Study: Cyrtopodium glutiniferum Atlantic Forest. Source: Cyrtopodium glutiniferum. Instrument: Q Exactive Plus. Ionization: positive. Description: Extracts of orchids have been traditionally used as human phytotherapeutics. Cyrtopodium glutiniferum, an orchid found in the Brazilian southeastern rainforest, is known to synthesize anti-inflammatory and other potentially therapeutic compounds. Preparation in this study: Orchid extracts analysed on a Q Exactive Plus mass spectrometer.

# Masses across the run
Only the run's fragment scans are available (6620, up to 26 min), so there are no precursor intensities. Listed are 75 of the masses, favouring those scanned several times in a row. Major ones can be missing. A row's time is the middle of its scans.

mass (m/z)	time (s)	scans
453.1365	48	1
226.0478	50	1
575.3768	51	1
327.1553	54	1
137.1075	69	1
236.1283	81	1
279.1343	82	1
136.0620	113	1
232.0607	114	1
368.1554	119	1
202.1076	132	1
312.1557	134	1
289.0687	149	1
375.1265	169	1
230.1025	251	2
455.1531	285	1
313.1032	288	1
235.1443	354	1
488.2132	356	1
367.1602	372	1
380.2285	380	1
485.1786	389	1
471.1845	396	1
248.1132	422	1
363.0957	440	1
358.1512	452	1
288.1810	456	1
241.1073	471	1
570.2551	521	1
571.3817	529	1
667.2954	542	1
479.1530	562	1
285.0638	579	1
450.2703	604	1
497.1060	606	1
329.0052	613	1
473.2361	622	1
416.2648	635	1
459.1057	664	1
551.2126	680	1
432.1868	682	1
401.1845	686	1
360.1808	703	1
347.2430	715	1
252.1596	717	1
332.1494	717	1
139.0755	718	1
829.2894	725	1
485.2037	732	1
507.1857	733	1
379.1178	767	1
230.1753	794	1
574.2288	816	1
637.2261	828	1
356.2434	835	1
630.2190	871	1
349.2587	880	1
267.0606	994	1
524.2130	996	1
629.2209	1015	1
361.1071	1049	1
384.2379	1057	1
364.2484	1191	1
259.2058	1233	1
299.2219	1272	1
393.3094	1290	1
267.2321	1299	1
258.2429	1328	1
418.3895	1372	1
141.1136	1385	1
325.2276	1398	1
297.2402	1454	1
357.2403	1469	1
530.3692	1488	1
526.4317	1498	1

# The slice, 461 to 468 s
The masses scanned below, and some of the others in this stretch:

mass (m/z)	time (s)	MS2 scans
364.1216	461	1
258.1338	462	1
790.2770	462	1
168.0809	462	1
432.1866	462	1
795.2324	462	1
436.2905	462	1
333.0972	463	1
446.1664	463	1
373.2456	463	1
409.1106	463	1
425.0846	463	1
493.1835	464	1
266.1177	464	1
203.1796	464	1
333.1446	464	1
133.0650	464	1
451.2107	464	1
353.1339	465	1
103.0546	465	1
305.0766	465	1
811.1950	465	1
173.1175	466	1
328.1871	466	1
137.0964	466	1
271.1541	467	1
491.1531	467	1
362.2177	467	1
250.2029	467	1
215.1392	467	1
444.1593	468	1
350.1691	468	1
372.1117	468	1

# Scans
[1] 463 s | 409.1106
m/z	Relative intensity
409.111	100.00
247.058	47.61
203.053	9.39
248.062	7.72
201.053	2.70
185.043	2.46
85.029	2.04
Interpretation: Likely formula C17H22O10 ([M+Na]+, ion C17H22NaO10+). Estimated probability 0.96.

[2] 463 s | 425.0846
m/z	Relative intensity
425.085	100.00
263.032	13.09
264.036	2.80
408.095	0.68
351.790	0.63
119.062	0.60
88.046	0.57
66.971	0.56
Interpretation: Tentative composition C20H18NaO9+. Estimated probability 0.63.
Ranked candidates for C20H18O9 [M+Na]+:
  Alizarin-2-glucopyranoside, O=C1c2ccccc2C(=O)c2c1ccc(OC1OC(CO)C(O)C(O)C1O)c2O, p=0.26
  O=C1c2cccc(O)c2C(=O)c2c(OC3OC(CO)C(O)C(O)C3O)cccc21, p=0.05
  none of these, p=0.69

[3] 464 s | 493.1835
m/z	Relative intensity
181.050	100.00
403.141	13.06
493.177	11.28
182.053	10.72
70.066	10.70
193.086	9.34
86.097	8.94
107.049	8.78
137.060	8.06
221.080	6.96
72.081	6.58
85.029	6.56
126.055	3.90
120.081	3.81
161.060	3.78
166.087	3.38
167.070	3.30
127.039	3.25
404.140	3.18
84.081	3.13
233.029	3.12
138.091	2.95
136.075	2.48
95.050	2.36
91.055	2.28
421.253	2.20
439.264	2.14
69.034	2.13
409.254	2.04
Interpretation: Tentative composition C23H29N2O10+. This scan alone may not settle the call. Estimated probability 0.73.

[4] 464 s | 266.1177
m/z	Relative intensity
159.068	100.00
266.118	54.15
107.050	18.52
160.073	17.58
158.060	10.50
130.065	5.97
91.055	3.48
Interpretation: Likely formula C17H15NO2 ([M+H]+, ion C17H16NO2+). Estimated probability 0.91.

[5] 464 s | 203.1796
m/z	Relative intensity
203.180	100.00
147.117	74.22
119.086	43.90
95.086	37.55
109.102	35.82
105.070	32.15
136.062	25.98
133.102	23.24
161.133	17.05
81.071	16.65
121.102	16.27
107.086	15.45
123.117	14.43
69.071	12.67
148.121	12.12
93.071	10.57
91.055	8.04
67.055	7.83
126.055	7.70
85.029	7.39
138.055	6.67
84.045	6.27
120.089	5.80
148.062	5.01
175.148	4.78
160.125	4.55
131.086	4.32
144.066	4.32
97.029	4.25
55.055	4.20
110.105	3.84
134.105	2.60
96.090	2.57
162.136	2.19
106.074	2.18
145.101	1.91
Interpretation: Composition C15H23+; not identified further. Estimated probability 1.00.

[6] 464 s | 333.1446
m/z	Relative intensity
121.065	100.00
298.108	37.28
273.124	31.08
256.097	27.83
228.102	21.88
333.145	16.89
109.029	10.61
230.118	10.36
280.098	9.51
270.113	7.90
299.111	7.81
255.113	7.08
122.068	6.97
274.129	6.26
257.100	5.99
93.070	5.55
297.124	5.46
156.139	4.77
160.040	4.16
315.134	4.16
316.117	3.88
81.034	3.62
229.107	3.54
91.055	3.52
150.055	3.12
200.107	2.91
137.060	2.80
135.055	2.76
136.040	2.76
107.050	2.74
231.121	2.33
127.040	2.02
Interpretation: Tentative composition C17H21N2O5+. Estimated probability 0.79.

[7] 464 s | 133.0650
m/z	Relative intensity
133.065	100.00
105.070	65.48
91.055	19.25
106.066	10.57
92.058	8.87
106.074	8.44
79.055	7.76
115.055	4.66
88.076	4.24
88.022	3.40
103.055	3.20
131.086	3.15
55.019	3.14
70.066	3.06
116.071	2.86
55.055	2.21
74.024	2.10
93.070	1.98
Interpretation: Composition C9H9O+; not identified further. Estimated probability 1.00.

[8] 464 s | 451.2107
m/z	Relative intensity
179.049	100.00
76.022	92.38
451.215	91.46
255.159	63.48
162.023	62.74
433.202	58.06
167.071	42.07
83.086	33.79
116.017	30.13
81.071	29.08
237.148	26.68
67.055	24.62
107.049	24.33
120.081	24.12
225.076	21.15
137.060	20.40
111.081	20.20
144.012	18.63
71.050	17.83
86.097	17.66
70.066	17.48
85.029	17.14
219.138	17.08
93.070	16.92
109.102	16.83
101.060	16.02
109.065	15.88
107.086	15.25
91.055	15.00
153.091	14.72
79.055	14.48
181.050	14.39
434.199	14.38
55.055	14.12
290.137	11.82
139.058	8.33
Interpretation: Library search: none. Formula: undetermined. Neutral losses: H2O to 433.202. Fragments with one fitting formula: 167.071 C9H11O3+, 107.049 C7H7O+, 83.086 C6H11+, 81.071 C6H9+, 67.055 C5H7+.

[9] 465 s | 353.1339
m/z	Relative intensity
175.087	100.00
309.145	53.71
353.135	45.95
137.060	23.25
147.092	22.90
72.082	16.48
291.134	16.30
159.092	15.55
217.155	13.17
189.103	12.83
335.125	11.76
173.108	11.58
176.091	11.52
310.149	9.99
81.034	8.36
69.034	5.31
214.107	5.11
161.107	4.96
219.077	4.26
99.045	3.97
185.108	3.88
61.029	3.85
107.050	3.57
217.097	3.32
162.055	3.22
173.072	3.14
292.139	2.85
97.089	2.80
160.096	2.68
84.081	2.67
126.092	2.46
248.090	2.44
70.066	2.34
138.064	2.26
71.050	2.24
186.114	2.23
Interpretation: [M+H]+ of C16H20N2O7, probably Cc1cc2nc(C(=O)O)c(=O)n(CC(O)C(O)C(O)CO)c2cc1C. Estimated probability 0.71.
Ranked candidates for C16H20N2O7 [M+H]+:
  Cc1cc2nc(C(=O)O)c(=O)n(CC(O)C(O)C(O)CO)c2cc1C, p=0.71
  none of these, p=0.29

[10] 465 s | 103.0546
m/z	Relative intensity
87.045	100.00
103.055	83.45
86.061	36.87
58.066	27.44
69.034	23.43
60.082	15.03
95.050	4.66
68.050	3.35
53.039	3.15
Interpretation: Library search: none. Formula: undetermined.

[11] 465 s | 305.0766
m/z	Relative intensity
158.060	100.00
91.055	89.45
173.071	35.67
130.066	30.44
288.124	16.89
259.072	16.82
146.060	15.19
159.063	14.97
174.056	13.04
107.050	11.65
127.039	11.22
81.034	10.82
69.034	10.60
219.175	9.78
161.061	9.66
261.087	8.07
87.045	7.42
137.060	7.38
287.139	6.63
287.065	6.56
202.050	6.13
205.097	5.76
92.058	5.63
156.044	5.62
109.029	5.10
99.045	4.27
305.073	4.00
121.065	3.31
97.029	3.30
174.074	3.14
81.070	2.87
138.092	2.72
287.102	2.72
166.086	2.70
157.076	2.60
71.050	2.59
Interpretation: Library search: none. Candidate ion formulas, none certain: C14H13N2O6+, score 0.78; C15H14FN2O2S+, score 0.09. Top candidate: [M+H]+ of C14H12N2O6. Neutral losses: CH2O2 to 259.072. Fragments with one fitting formula: 173.071 C10H9N2O+, 158.060 C10H8NO+, 146.060 C9H8NO+, 130.066 C9H8N+, 91.055 C7H7+. Possible markers: 130.066 (indole methylene), 91.055 (benzyl or tropylium).

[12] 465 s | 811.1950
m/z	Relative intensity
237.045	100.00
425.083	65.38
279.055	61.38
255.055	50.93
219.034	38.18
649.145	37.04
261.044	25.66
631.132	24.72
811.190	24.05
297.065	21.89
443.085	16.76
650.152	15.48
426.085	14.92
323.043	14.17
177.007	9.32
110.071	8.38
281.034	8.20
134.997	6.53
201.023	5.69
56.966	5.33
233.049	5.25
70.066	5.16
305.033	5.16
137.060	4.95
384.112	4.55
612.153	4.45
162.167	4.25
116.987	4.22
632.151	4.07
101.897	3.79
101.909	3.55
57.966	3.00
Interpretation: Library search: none. Formula: undetermined. Neutral losses: C6H10O5 to 649.145, C6H12O6 to 631.132. Fragments with one fitting formula: 110.071 C5H8N3+.

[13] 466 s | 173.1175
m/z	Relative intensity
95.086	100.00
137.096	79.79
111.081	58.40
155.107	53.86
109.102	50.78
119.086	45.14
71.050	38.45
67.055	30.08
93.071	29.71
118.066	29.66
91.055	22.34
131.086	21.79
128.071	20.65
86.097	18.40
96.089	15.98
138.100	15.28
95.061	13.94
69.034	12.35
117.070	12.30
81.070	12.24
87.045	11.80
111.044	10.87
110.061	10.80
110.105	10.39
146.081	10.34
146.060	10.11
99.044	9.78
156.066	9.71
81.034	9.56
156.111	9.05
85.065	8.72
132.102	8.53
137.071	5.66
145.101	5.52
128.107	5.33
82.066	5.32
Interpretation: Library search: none. Formula: undetermined. Neutral losses: H2O to 155.107, 2 H2O to 137.096, 3 H2O to 119.086, CH2O2 + H2O to 109.102. Fragments with one fitting formula: 128.071 C6H10NO2+, 111.081 C7H11O+, 109.102 C8H13+, 95.086 C7H11+, 69.034 C4H5O+.

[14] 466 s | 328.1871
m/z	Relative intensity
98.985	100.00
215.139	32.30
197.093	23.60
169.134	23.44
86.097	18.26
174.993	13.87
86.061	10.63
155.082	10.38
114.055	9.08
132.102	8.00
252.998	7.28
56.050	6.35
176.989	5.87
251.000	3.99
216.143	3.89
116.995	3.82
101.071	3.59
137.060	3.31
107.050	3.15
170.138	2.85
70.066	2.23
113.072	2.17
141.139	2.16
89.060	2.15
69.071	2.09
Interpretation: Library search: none. Formula: undetermined. Fragments with one fitting formula: 169.134 C9H17N2O+, 155.082 C7H11N2O2+, 114.055 C5H8NO2+, 86.097 C5H12N+, 86.061 C4H8NO+. Possible markers: 86.097 (leucine or isoleucine immonium).

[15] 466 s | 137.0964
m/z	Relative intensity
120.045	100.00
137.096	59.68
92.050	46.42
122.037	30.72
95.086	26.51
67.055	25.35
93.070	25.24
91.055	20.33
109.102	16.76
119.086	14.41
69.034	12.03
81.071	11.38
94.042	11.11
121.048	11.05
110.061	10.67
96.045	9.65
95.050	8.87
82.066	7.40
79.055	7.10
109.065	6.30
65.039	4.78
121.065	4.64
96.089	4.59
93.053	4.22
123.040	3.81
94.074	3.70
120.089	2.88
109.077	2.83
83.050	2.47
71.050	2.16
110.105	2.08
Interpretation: Composition C9H13O+; not identified further.

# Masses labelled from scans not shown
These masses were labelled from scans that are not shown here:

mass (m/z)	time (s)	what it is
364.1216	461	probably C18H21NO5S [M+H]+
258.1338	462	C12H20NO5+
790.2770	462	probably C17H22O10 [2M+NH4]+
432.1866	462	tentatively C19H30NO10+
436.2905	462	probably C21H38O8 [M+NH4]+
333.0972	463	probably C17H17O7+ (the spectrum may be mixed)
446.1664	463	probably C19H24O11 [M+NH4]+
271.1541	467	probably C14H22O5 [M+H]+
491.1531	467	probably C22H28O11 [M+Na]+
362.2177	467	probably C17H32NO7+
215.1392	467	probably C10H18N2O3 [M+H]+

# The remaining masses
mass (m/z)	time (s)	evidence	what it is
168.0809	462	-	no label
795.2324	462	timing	probably [2M+Na]+ of the molecule that gives 790.2770 (C17H22O10)
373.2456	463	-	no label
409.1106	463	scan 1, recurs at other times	probably C17H22O10 [M+Na]+ (perhaps background, or a peak's tail)
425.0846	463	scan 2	tentatively C20H18NaO9+
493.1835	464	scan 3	tentatively C23H29N2O10+
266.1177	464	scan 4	probably C17H15NO2 [M+H]+
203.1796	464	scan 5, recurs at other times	C15H23+ (perhaps background, or a peak's tail)
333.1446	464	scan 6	tentatively C17H21N2O5+
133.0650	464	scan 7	C9H9O+
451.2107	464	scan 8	no label
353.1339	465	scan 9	likely Cc1cc2nc(C(=O)O)c(=O)n(CC(O)C(O)C(O)CO)c2cc1C, C16H20N2O7 [M+H]+
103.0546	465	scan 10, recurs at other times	no label (perhaps background, or a peak's tail)
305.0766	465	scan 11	no label
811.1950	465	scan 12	no label
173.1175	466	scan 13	no label
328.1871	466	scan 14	no label
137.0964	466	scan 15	probably C9H13O+
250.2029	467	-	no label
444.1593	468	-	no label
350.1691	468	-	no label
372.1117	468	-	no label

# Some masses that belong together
- At 462 s, 2 masses probably come from one molecule, C17H22O10: 790.2770 [2M+NH4]+ and 795.2324 [2M+Na]+.